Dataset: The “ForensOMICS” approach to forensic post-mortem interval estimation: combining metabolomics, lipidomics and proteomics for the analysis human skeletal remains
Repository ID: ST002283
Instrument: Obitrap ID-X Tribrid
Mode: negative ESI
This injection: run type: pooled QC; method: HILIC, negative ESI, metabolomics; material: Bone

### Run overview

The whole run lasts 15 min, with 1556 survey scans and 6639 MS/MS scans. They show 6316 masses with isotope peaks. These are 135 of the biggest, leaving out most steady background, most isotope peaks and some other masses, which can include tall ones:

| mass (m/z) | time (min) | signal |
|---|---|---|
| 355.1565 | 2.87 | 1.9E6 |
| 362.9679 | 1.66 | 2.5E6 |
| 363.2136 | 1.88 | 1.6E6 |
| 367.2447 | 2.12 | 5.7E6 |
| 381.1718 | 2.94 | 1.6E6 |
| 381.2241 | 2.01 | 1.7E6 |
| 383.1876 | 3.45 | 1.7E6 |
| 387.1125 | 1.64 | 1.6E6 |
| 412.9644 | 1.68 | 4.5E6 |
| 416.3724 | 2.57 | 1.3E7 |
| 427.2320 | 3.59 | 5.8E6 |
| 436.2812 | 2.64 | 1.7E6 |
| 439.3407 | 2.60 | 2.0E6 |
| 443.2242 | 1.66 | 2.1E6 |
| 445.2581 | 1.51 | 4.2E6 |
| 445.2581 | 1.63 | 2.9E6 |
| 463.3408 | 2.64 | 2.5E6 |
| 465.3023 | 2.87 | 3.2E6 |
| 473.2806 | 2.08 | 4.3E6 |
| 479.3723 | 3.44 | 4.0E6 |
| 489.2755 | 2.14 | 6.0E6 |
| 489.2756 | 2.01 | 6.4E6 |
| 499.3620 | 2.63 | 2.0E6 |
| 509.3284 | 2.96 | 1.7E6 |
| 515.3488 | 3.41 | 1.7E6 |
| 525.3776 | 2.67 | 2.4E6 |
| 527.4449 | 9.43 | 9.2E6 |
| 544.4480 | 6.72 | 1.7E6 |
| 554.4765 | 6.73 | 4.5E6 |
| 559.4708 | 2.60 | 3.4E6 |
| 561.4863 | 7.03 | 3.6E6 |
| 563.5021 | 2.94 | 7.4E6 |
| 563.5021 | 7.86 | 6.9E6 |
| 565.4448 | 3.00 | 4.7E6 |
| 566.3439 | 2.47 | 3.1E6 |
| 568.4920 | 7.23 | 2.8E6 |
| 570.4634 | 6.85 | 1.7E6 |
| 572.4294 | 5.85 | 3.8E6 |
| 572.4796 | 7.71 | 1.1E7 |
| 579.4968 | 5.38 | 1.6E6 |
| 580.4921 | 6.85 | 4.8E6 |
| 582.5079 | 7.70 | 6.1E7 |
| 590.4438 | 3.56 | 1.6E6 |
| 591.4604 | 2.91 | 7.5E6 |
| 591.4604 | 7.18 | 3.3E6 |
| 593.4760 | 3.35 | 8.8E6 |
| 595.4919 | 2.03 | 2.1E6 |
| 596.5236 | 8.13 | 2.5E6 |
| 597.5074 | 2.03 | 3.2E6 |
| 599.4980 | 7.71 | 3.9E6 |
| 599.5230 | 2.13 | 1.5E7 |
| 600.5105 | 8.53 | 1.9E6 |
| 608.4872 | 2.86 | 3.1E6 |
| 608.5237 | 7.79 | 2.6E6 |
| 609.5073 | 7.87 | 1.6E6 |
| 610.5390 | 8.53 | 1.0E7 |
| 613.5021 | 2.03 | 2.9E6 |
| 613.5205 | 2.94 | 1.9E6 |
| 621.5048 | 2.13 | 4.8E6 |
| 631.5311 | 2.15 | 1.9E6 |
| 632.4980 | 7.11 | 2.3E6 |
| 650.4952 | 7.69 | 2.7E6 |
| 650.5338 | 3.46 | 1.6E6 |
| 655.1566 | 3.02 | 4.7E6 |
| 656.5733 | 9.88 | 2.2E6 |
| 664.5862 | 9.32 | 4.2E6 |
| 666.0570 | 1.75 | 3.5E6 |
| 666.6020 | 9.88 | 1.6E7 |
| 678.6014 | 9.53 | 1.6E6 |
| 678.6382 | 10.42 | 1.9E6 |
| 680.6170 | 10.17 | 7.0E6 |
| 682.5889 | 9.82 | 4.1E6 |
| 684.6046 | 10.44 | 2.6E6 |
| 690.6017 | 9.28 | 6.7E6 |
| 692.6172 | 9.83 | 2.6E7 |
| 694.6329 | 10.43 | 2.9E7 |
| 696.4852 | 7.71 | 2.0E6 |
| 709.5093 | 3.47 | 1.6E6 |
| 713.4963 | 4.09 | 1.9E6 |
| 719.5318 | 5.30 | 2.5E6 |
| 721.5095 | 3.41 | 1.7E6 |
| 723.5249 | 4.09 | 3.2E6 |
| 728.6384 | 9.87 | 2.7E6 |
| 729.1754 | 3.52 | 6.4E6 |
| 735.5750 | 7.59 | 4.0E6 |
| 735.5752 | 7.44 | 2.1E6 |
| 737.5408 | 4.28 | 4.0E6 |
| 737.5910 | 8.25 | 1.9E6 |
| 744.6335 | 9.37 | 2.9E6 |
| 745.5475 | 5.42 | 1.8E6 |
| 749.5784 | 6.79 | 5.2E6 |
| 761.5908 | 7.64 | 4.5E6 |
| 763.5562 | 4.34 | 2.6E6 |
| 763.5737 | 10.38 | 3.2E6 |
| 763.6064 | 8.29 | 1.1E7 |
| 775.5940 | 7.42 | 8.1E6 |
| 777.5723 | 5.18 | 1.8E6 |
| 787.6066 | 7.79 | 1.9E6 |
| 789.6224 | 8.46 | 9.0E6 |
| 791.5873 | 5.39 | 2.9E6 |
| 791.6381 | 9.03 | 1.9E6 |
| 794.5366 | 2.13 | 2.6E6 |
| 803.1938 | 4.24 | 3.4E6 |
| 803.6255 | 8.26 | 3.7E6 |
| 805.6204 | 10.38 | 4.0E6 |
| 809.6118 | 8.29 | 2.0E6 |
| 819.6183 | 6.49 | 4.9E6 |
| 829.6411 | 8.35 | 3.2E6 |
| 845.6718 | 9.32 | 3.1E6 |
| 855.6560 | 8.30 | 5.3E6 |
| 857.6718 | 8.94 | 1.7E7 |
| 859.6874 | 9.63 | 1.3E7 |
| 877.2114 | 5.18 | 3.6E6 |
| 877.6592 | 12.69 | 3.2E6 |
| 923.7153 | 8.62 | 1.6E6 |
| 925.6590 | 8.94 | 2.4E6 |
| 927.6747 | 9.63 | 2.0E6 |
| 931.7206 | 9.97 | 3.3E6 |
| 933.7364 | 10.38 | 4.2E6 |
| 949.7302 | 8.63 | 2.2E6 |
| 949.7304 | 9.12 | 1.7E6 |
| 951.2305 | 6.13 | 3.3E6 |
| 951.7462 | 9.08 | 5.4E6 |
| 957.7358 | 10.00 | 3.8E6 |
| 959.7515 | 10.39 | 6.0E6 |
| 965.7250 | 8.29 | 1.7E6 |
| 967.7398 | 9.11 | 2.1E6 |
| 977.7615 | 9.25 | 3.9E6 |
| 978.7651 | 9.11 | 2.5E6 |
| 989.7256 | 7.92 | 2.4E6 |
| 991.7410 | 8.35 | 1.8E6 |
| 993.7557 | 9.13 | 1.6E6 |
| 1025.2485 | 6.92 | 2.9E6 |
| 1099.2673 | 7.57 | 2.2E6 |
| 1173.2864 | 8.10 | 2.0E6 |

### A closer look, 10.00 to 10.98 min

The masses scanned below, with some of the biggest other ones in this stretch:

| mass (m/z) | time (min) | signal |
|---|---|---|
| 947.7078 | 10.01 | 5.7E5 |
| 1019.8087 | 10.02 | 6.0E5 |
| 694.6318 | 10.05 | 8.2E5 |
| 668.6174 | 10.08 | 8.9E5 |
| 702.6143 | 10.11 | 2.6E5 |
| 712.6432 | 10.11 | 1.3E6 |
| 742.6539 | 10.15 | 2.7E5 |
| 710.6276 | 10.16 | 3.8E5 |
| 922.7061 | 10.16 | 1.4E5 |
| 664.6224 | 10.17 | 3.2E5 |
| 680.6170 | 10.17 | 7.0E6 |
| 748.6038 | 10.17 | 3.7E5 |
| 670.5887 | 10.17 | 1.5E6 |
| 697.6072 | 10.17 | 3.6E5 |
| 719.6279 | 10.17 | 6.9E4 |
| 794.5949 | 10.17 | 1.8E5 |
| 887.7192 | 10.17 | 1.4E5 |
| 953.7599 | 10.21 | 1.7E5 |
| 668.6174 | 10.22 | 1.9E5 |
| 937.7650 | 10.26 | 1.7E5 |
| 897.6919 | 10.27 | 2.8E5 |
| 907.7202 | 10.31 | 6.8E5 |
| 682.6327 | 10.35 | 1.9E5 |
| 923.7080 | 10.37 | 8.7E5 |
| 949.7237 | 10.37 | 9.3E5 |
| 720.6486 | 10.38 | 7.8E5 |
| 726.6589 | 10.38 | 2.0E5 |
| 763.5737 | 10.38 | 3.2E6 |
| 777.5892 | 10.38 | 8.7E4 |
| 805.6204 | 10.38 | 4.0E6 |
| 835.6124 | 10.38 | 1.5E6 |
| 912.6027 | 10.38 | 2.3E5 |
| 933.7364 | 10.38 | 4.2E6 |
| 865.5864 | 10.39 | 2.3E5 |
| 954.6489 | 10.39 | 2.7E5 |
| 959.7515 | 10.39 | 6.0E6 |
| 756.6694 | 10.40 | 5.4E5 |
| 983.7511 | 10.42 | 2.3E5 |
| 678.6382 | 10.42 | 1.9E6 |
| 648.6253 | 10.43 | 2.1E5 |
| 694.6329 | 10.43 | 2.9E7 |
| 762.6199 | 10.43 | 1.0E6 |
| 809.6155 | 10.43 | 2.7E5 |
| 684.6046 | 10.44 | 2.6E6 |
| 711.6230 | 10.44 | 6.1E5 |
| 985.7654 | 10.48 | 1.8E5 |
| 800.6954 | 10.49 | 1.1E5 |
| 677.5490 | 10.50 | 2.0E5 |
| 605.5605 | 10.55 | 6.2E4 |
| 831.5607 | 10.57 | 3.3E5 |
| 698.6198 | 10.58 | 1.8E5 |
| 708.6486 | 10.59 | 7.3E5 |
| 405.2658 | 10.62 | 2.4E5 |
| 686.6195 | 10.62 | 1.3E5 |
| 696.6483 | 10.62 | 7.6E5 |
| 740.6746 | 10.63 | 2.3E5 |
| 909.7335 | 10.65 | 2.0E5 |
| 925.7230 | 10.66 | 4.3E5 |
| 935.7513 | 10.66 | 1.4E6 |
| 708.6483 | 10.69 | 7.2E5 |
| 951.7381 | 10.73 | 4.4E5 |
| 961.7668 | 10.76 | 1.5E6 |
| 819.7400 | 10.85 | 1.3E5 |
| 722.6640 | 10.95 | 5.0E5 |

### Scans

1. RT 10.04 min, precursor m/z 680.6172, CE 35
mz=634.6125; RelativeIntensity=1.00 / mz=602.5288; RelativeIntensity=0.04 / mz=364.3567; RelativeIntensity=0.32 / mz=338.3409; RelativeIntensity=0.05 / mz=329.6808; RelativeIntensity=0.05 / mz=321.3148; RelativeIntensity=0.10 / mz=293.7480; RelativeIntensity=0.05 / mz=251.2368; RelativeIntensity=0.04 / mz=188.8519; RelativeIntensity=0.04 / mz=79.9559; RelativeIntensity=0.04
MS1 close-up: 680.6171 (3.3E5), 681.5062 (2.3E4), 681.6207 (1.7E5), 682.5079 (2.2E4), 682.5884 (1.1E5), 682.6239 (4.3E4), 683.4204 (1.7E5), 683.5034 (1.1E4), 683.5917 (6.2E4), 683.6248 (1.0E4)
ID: Ion formula C42H82NO5-; adduct and structure open. Likely class: Sphingolipids.
Peak assignments: m/z 251.2368 C17H31O-; m/z 321.3148 C22H41O-; m/z 338.3409 C22H44NO-; m/z 364.3567 C24H46NO-; m/z 634.6125 C41H80NO3- (CH2O2 lost)

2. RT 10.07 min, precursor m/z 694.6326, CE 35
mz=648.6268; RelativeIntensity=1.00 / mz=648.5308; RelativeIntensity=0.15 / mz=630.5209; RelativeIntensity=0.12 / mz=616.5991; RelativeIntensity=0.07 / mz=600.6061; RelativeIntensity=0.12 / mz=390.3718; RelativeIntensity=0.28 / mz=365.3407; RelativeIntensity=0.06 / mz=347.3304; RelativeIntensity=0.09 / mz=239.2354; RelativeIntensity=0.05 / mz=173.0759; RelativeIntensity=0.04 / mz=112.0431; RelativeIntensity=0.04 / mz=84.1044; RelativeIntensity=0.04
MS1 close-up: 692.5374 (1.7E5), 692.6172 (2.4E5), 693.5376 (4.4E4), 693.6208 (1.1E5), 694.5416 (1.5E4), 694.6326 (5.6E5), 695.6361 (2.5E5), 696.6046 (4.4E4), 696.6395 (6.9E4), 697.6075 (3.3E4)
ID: Ion formula C43H84NO5-; adduct and structure open. Likely class: Sphingolipids.
Peak assignments: m/z 239.2354 C16H31O-; m/z 347.3304 C24H43O-; m/z 365.3407 C24H45O2-; m/z 390.3718 C26H48NO-; m/z 600.6061 C41H78NO- (C2H6O4 lost); m/z 616.5991 C41H78NO2- (C2H6O3 lost); m/z 648.6268 C42H82NO3- (CH2O2 lost)

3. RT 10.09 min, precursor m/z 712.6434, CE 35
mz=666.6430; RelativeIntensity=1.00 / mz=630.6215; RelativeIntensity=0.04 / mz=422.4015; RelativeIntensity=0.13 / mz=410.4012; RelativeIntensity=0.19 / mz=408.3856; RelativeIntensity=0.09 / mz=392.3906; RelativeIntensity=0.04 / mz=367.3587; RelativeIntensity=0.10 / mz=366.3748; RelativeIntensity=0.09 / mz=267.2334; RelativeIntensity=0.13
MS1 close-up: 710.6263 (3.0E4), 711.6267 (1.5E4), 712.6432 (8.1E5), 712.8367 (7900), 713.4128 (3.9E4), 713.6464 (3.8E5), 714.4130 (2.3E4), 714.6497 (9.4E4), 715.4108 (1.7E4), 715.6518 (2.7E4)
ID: Ion C43H86NO6-, likely [M+HCOO]- of C42H85NO4; structure open. Likely class: Sphingolipids.
Peak assignments: m/z 267.2334 C17H31O2-; m/z 366.3748 C24H48NO-; m/z 367.3587 C24H47O2-; m/z 392.3906 C26H50NO-; m/z 408.3856 C26H50NO2-; m/z 410.4012 C26H52NO2-; m/z 422.4015 C27H52NO2-; m/z 630.6215 C42H80NO2-; m/z 666.6430 C42H84NO4- (CH2O2 lost)

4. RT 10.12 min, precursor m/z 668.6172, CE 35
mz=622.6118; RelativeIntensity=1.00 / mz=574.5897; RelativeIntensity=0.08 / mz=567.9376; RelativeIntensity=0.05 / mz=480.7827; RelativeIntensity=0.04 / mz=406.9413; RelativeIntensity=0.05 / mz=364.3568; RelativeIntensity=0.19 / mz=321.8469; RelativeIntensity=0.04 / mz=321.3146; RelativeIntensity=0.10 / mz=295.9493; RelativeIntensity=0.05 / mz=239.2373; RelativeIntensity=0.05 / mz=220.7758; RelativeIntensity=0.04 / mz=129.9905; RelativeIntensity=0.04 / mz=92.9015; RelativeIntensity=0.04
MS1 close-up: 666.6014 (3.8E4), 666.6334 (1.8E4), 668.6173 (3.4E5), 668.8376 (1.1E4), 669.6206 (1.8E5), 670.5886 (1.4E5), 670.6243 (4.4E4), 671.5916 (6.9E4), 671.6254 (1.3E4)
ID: Ion formula C41H82NO5-; adduct and structure open.
Peak assignments: m/z 239.2373 C16H31O-; m/z 321.3146 C22H41O-; m/z 364.3568 C24H46NO-; m/z 574.5897 C39H76NO- (C2H6O4 lost); m/z 622.6118 C40H80NO3- (CH2O2 lost)

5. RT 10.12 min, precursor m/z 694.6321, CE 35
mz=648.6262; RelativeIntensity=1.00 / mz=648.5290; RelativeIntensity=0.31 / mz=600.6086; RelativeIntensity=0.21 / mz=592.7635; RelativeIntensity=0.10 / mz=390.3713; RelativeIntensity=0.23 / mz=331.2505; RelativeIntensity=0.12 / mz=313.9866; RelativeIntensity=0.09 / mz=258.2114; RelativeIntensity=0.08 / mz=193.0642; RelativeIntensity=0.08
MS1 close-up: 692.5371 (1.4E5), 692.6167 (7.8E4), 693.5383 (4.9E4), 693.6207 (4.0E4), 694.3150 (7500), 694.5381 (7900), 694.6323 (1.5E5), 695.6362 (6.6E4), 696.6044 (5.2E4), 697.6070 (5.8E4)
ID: Ion formula C43H84NO5-; adduct and structure open.
Peak assignments: m/z 390.3713 C26H48NO-; m/z 600.6086 C41H78NO- (C2H6O4 lost); m/z 648.6262 C42H82NO3- (CH2O2 lost)

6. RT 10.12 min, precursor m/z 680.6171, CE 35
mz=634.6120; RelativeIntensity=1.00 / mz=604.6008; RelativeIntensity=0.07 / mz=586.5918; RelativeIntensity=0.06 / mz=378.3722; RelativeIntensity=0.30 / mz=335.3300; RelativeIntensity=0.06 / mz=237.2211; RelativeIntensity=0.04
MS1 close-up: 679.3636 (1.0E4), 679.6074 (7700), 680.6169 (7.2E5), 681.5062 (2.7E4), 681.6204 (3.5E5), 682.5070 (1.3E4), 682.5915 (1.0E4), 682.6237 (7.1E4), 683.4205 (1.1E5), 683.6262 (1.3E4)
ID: Ion formula C42H82NO5-; adduct and structure open. Likely class: Sphingolipids.
Peak assignments: m/z 237.2211 C16H29O-; m/z 335.3300 C23H43O-; m/z 378.3722 C25H48NO-; m/z 586.5918 C40H76NO- (C2H6O4 lost); m/z 604.6008 C40H78NO2- (C2H4O3 lost); m/z 634.6120 C41H80NO3- (CH2O2 lost)

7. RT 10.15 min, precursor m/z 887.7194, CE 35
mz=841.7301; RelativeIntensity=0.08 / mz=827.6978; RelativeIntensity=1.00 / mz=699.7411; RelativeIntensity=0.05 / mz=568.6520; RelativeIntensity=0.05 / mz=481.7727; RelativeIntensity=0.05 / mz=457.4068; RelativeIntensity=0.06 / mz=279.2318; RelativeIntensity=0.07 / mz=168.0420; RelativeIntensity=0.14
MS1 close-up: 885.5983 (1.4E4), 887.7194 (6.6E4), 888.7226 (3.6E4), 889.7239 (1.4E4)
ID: Fragments are those of a sphingomyelin. Mass fits SM 44:1;O2, C49H99N2O6P, as [M+HCOO]-. Only the total of carbons and double bonds is known.
Peak assignments: m/z 168.0420 C4H11NO4P-; m/z 279.2318 C18H31O2-; m/z 457.4068 C31H53O2-; m/z 827.6978 C48H96N2O6P- (C2H4O2 lost)

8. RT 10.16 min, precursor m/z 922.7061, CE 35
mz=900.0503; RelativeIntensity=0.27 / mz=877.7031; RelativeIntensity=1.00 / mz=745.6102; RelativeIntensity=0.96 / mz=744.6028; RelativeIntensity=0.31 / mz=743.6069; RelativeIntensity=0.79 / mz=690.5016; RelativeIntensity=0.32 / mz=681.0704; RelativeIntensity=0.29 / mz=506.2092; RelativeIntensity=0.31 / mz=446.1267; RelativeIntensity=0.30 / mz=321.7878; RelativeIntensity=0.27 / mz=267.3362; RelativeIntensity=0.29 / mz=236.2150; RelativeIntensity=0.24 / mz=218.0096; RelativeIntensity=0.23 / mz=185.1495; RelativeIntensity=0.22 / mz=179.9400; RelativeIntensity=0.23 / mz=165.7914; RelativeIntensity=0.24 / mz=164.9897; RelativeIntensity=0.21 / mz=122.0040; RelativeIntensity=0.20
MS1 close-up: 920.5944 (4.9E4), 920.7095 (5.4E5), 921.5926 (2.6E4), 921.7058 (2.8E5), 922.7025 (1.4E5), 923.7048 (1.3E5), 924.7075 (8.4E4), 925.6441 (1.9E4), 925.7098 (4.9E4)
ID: Best ion formula, uncertain: C61H93O6-.

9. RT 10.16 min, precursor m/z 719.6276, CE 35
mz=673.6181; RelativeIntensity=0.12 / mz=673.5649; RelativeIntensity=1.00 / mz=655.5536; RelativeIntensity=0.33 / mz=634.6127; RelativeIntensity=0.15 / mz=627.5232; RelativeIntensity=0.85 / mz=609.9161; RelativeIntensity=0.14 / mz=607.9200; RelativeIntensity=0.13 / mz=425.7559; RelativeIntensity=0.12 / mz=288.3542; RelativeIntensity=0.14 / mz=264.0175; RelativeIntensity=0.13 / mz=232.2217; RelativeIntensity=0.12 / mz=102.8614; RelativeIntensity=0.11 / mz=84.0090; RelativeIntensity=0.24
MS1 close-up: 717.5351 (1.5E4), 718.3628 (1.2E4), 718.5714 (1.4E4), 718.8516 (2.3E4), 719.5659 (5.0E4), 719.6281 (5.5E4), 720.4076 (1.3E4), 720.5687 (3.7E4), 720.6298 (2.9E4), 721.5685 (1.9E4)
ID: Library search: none. No formula scored well. Precursor loses CH2O2 to 673.6181.

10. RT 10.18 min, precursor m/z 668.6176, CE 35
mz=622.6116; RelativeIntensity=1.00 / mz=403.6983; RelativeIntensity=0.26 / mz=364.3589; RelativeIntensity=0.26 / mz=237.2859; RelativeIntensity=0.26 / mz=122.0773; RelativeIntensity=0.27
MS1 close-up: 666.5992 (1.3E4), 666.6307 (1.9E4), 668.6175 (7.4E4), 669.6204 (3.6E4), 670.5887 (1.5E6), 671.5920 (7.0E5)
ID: Ion formula C41H82NO5-; adduct and structure open. Likely class: Sphingolipids.
Peak assignments: m/z 364.3589 C24H46NO-; m/z 622.6116 C40H80NO3- (CH2O2 lost)

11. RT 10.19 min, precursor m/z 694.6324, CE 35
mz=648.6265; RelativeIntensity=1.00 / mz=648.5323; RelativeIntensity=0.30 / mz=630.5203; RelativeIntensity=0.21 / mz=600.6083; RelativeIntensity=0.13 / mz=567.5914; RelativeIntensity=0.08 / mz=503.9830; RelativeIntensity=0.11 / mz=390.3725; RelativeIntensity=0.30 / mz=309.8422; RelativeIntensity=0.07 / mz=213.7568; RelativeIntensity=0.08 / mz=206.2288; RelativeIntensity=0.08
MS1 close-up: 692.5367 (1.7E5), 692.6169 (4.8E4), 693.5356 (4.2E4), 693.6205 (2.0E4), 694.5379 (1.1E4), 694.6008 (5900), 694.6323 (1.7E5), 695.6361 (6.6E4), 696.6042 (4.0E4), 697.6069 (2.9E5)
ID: Ion formula C43H84NO5-; adduct and structure open. Likely class: Sphingolipids.
Peak assignments: m/z 390.3725 C26H48NO-; m/z 600.6083 C41H78NO- (C2H6O4 lost); m/z 648.6265 C42H82NO3- (CH2O2 lost)

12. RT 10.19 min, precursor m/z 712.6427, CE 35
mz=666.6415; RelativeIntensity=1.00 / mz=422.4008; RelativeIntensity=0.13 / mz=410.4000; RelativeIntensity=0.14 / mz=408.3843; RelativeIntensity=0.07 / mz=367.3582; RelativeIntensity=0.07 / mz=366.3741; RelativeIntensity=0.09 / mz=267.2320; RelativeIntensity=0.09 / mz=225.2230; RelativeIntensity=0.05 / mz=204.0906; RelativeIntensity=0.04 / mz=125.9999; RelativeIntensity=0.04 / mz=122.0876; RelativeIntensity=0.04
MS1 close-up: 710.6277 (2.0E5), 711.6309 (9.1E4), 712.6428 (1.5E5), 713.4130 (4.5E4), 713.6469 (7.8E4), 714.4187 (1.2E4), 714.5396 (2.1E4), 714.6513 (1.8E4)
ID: Ion C43H86NO6-, likely [M+HCOO]- of C42H85NO4; structure open. Likely class: Sphingolipids.
Peak assignments: m/z 225.2230 C15H29O-; m/z 267.2320 C17H31O2-; m/z 366.3741 C24H48NO-; m/z 367.3582 C24H47O2-; m/z 408.3843 C26H50NO2-; m/z 410.4000 C26H52NO2-; m/z 422.4008 C27H52NO2-; m/z 666.6415 C42H84NO4- (CH2O2 lost)

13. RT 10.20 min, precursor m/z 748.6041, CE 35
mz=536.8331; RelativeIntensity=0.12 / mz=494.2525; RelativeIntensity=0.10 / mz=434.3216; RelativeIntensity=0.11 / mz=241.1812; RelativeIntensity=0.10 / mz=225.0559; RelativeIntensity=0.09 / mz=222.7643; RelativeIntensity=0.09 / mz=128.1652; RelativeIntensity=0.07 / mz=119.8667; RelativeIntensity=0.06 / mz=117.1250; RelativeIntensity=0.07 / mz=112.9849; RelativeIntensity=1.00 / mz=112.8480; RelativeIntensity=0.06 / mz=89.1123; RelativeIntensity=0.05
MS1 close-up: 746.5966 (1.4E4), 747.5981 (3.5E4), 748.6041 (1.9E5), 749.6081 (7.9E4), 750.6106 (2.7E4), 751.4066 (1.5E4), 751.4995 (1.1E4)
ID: Comes out with scan 1, and together they fit one molecule, C41H81NO3, as [M+HCOO]- there and [M+HCOO+HCOONa]- here. That would make the ion C43H83NNaO7-.
Peak assignments: m/z 112.9849 C2H2NaO4-; m/z 241.1812 C14H25O3-; m/z 434.3216 C24H45NNaO4-

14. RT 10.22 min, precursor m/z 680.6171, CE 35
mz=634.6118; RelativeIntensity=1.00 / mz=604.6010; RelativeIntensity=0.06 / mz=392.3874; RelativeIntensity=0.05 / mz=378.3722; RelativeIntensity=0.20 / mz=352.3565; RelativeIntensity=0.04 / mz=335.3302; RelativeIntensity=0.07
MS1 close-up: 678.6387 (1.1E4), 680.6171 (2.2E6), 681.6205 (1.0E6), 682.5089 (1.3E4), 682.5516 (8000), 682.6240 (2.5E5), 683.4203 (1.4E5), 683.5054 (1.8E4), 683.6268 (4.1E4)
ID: Ion formula C42H82NO5-; adduct and structure open. Likely class: Sphingolipids.
Peak assignments: m/z 335.3302 C23H43O-; m/z 352.3565 C23H46NO-; m/z 378.3722 C25H48NO-; m/z 392.3874 C26H50NO-; m/z 604.6010 C40H78NO2- (C2H4O3 lost); m/z 634.6118 C41H80NO3- (CH2O2 lost)

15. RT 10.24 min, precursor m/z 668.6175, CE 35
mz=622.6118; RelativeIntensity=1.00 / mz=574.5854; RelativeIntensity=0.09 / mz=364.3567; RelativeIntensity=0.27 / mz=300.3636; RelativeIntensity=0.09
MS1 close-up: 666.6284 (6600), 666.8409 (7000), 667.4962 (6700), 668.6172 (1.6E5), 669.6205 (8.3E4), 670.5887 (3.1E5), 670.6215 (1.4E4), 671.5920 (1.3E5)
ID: Ion formula C41H82NO5-; adduct and structure open. Likely class: Sphingolipids.
Peak assignments: m/z 364.3567 C24H46NO-; m/z 574.5854 C39H76NO- (C2H6O4 lost); m/z 622.6118 C40H80NO3- (CH2O2 lost)

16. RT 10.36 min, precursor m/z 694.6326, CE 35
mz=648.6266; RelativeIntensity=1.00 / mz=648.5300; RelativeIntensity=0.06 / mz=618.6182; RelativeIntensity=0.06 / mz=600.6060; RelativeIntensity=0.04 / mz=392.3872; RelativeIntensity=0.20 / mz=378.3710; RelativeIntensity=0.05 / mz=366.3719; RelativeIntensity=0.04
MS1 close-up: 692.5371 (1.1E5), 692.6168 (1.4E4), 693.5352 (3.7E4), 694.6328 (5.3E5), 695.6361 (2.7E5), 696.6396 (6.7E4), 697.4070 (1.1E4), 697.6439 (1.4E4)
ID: Ion formula C43H84NO5-; adduct and structure open.
Peak assignments: m/z 366.3719 C24H48NO-; m/z 378.3710 C25H48NO-; m/z 392.3872 C26H50NO-; m/z 600.6060 C41H78NO- (C2H6O4 lost); m/z 618.6182 C41H80NO2- (C2H4O3 lost); m/z 648.6266 C42H82NO3- (CH2O2 lost)

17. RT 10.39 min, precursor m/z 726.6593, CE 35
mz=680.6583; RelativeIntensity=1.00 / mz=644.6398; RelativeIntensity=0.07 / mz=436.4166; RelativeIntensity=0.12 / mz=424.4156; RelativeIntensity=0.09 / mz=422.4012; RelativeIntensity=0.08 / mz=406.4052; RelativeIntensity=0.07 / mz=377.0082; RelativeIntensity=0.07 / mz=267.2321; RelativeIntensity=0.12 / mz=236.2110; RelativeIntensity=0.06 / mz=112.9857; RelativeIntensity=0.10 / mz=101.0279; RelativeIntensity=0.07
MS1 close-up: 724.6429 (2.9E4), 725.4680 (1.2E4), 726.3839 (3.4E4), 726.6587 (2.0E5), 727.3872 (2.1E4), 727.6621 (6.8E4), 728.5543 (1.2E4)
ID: Ion C44H88NO6-, likely [M+HCOO]- of C43H87NO4; structure open. Likely class: Sphingolipids.
Peak assignments: m/z 267.2321 C17H31O2-; m/z 406.4052 C27H52NO-; m/z 422.4012 C27H52NO2-; m/z 424.4156 C27H54NO2-; m/z 436.4166 C28H54NO2-; m/z 680.6583 C43H86NO4- (CH2O2 lost)

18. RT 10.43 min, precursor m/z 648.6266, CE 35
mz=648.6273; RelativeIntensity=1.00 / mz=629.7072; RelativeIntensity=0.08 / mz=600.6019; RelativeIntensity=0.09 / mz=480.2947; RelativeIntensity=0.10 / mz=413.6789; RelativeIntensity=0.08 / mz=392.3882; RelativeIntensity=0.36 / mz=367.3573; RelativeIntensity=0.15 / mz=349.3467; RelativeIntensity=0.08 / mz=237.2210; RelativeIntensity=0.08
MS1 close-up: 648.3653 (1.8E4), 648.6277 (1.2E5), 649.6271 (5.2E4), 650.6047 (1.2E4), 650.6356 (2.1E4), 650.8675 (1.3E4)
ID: Appears at about the same time as scan 16, and together they fit one molecule, C42H83NO3, as [M+HCOO]- there and [M-H]- here. Probably Cer 42:1;O2, C42H83NO3, as [M-H]-.
Peak assignments: m/z 237.2210 C16H29O-; m/z 349.3467 C24H45O-; m/z 367.3573 C24H47O2-; m/z 392.3882 C26H50NO-; m/z 600.6019 C41H78NO- (CH4O2 lost); m/z 648.6273 C42H82NO3- precursor

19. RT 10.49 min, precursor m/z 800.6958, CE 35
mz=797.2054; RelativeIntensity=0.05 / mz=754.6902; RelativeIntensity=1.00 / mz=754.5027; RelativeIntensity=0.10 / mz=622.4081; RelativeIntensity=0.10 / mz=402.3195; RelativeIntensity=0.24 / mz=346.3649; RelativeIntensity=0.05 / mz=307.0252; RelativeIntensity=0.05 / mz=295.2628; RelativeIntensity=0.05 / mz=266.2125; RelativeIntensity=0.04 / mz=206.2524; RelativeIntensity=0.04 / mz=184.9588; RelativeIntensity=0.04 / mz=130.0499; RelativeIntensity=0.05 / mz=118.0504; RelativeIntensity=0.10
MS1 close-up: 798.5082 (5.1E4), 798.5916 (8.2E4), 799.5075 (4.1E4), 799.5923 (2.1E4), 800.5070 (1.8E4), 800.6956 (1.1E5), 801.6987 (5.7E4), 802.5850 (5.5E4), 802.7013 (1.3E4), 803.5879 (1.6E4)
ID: Best ion formula, uncertain: C47H94NO8-. Likely class: Sphingolipids.
Peak assignments: m/z 118.0504 C4H8NO3-; m/z 130.0499 C5H8NO3-; m/z 266.2125 C16H28NO2-; m/z 295.2628 C19H35O2-; m/z 402.3195 C22H44NO5-; m/z 754.6902 C46H92NO6- (CH2O2 lost)

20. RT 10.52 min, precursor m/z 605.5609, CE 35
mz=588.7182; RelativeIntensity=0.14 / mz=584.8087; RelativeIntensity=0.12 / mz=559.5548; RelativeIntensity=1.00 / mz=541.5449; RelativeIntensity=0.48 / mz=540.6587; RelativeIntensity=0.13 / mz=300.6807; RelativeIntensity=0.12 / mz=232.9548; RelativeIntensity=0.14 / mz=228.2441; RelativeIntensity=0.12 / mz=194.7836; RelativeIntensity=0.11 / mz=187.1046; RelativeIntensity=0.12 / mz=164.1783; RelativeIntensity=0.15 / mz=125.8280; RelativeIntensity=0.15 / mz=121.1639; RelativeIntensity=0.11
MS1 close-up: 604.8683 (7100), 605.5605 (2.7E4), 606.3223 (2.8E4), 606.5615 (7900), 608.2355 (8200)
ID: Reads as inorganic or metal-containing ion.

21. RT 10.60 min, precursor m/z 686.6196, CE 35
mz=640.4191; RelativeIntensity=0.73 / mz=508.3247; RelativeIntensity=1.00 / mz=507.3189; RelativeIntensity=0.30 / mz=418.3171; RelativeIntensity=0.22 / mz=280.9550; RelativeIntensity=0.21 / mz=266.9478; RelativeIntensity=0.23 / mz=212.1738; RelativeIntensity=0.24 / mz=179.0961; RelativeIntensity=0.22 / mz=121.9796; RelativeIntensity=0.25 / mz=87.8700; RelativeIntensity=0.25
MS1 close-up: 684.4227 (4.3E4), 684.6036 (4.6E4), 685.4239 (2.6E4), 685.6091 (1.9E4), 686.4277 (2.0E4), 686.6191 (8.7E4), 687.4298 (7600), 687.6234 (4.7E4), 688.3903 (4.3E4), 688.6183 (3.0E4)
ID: Best ion formula, uncertain: C42H85ClNO3-. This ion alone may not settle the call. Much of the strong signal is not assigned to this ion.

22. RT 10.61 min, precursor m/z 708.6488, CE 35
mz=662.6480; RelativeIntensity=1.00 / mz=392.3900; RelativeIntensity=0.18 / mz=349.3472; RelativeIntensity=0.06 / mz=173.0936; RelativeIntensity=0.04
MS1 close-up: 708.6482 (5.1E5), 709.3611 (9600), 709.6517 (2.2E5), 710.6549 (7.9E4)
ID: Ion C44H86NO5-, likely [M+HCOO]- of C43H85NO3; structure open. Likely class: Sphingolipids.
Peak assignments: m/z 349.3472 C24H45O-; m/z 392.3900 C26H50NO-; m/z 662.6480 C43H84NO3- (CH2O2 lost)

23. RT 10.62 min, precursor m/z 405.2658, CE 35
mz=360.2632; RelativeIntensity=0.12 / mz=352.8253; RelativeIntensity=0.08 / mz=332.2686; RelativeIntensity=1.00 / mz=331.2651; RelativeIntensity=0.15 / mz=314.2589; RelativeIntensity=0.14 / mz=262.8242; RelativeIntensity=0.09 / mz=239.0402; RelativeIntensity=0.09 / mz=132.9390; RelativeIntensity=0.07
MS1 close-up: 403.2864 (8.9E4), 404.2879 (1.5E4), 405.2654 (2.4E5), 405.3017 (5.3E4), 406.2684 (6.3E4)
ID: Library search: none. Formula candidates: C24H37O5-, score 0.35. Precursor loses C2H2O3 to 331.2651.

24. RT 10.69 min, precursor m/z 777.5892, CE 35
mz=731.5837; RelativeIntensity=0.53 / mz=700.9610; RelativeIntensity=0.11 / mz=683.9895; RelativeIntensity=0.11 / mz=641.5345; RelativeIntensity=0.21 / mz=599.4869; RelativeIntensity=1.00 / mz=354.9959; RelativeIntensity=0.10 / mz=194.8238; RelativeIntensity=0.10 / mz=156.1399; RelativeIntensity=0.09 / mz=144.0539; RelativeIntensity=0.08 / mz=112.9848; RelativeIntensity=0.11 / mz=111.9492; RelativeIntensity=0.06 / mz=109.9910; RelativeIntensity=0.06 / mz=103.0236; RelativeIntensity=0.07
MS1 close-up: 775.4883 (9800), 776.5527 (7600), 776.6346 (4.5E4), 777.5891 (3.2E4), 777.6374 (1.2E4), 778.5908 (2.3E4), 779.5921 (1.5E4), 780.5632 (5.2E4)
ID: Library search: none. No formula scored well. Precursor loses CH2O2 to 731.5837.

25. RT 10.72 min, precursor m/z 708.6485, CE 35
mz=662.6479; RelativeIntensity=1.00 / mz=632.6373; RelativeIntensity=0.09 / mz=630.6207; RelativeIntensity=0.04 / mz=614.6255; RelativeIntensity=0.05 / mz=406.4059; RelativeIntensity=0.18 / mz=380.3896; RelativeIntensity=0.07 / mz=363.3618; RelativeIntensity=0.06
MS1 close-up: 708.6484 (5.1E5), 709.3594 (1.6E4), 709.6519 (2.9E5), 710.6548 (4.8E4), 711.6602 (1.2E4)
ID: Tentatively the lipid Cer 43:1;O2 (C43H85NO3, [M+HCOO]-).
Peak assignments: m/z 363.3618 C25H47O-; m/z 380.3896 C25H50NO-; m/z 406.4059 C27H52NO-; m/z 614.6255 C42H80NO- (C2H6O4 lost); m/z 630.6207 C42H80NO2- (C2H6O3 lost); m/z 632.6373 C42H82NO2- (C2H4O3 lost); m/z 662.6479 C43H84NO3- (CH2O2 lost)

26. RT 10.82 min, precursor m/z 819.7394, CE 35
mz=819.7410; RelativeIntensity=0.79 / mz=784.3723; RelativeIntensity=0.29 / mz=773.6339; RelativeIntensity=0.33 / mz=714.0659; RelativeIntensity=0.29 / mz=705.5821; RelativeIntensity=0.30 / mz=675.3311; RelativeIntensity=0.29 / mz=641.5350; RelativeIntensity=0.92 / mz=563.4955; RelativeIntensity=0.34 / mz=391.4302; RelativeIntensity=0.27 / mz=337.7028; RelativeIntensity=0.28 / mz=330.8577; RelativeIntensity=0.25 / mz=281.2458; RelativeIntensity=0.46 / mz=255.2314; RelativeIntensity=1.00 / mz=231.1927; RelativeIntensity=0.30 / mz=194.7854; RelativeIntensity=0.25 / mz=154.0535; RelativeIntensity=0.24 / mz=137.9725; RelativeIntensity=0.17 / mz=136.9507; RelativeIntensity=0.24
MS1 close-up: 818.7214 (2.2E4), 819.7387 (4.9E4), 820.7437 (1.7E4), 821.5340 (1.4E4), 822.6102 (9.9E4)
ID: Best ion formula, uncertain: C52H99O6-. A better scan would help confirm this. Much of the strong signal is not assigned to this ion.

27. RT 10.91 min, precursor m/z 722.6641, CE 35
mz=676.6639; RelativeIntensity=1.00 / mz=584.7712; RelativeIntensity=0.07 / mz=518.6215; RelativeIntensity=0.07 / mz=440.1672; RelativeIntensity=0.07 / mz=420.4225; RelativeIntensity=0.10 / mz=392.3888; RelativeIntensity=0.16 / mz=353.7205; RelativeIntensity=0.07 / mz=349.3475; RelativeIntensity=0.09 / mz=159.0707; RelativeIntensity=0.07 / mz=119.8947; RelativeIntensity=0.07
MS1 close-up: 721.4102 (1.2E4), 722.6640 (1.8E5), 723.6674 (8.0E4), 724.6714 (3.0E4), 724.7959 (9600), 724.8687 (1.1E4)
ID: Ion C45H88NO5-, likely [M+HCOO]- of C44H87NO3; structure open. Likely class: Sphingolipids.
Peak assignments: m/z 349.3475 C24H45O-; m/z 392.3888 C26H50NO-; m/z 420.4225 C28H54NO-; m/z 676.6639 C44H86NO3- (CH2O2 lost)

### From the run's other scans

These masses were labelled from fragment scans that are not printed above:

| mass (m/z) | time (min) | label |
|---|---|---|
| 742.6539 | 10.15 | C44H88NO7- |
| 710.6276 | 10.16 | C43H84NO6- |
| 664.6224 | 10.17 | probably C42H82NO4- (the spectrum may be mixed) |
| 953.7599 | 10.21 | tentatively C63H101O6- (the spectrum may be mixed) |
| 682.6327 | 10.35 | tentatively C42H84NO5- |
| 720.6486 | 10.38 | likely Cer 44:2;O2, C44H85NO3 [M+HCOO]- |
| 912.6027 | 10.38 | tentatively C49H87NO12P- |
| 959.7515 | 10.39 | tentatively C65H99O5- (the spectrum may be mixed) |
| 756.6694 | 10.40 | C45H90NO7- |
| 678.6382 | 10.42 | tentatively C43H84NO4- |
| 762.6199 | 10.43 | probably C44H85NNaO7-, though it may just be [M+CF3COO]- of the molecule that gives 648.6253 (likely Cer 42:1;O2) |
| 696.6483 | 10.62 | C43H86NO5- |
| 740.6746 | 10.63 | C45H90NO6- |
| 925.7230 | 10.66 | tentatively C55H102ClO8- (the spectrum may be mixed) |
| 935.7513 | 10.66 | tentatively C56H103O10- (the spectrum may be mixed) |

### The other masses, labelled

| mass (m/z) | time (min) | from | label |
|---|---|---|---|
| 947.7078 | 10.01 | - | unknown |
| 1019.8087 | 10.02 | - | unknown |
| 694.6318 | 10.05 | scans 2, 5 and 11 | C43H84NO5- |
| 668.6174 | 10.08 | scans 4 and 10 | C41H82NO5- |
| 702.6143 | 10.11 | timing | probably [M+Cl]- of the molecule that gives 712.6432 (C42H85NO4) |
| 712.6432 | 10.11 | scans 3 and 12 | probably C42H85NO4 [M+HCOO]- |
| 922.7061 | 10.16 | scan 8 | perhaps an isotope peak of C61H93O6- |
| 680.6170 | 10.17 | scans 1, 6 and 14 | C42H82NO5-, which with 670.5887, 697.6072 and 748.6038 fits [M+HCOO]- of C41H81NO3 |
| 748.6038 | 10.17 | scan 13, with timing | probably [M+HCOO+HCOONa]- of the molecule that gives 680.6170 (C41H81NO3) |
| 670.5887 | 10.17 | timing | probably [M+Cl]- of the molecule that gives 680.6170 (C41H81NO3) |
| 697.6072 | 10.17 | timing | probably [M+NO3]- of the molecule that gives 680.6170 (C41H81NO3) |
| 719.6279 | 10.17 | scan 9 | unknown |
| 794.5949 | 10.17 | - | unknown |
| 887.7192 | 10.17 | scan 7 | SM 44:1;O2, C49H99N2O6P [M+HCOO]- |
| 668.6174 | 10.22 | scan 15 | C41H82NO5- |
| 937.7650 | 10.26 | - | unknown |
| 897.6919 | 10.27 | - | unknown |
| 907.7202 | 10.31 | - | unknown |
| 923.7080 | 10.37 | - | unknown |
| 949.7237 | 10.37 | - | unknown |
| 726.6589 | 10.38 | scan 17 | probably C43H87NO4 [M+HCOO]- |
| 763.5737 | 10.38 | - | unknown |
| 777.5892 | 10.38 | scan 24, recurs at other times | unknown (perhaps background, or a peak's tail) |
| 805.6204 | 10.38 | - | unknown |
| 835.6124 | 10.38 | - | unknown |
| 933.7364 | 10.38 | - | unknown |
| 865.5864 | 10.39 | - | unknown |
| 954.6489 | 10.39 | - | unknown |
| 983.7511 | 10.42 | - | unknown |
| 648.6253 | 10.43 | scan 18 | likely Cer 42:1;O2, C42H83NO3 [M-H]- |
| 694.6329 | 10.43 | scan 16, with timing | probably [M+HCOO]- of the molecule that gives 648.6253 (likely Cer 42:1;O2) |
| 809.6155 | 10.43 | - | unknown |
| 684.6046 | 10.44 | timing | probably [M+Cl]- of the molecule that gives 648.6253 (likely Cer 42:1;O2) |
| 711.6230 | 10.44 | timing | probably [M+NO3]- of the molecule that gives 648.6253 (likely Cer 42:1;O2) |
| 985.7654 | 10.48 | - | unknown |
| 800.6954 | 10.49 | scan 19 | tentatively C47H94NO8- |
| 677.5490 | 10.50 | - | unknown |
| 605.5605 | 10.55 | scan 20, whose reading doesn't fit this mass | unknown |
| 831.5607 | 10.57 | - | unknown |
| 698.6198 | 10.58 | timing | probably [M+Cl]- of the molecule that gives 708.6486 (C43H85NO3) |
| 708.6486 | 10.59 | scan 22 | probably C43H85NO3 [M+HCOO]- |
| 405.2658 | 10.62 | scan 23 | unknown |
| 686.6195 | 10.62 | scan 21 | tentatively C42H85ClNO3- (the spectrum may be mixed) |
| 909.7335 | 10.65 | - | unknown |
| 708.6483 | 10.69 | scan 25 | tentatively Cer 43:1;O2, C43H85NO3 [M+HCOO]- |
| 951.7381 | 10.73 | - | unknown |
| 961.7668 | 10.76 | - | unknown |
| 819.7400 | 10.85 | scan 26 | tentatively C52H99O6- (the spectrum may be mixed) |
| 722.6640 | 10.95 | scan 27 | probably C44H87NO3 [M+HCOO]- |

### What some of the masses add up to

- At 10.11 min, 2 masses probably come from one molecule, C42H85NO4: 712.6432 [M+HCOO]- and 702.6143 [M+Cl]-.
- At 10.17 min, 4 masses probably come from one molecule, C41H81NO3: 680.6170 [M+HCOO]-, 670.5887 [M+Cl]-, 697.6072 [M+NO3]- and 748.6038 [M+HCOO+HCOONa]-.
- At 10.43 min, 4 masses probably come from one molecule, likely Cer 42:1;O2 (C42H83NO3): 648.6253 [M-H]-, 694.6329 [M+HCOO]-, 684.6046 [M+Cl]- and 711.6230 [M+NO3]-.
- At 10.59 min, 2 masses probably come from one molecule, C43H85NO3: 708.6486 [M+HCOO]- and 698.6198 [M+Cl]-.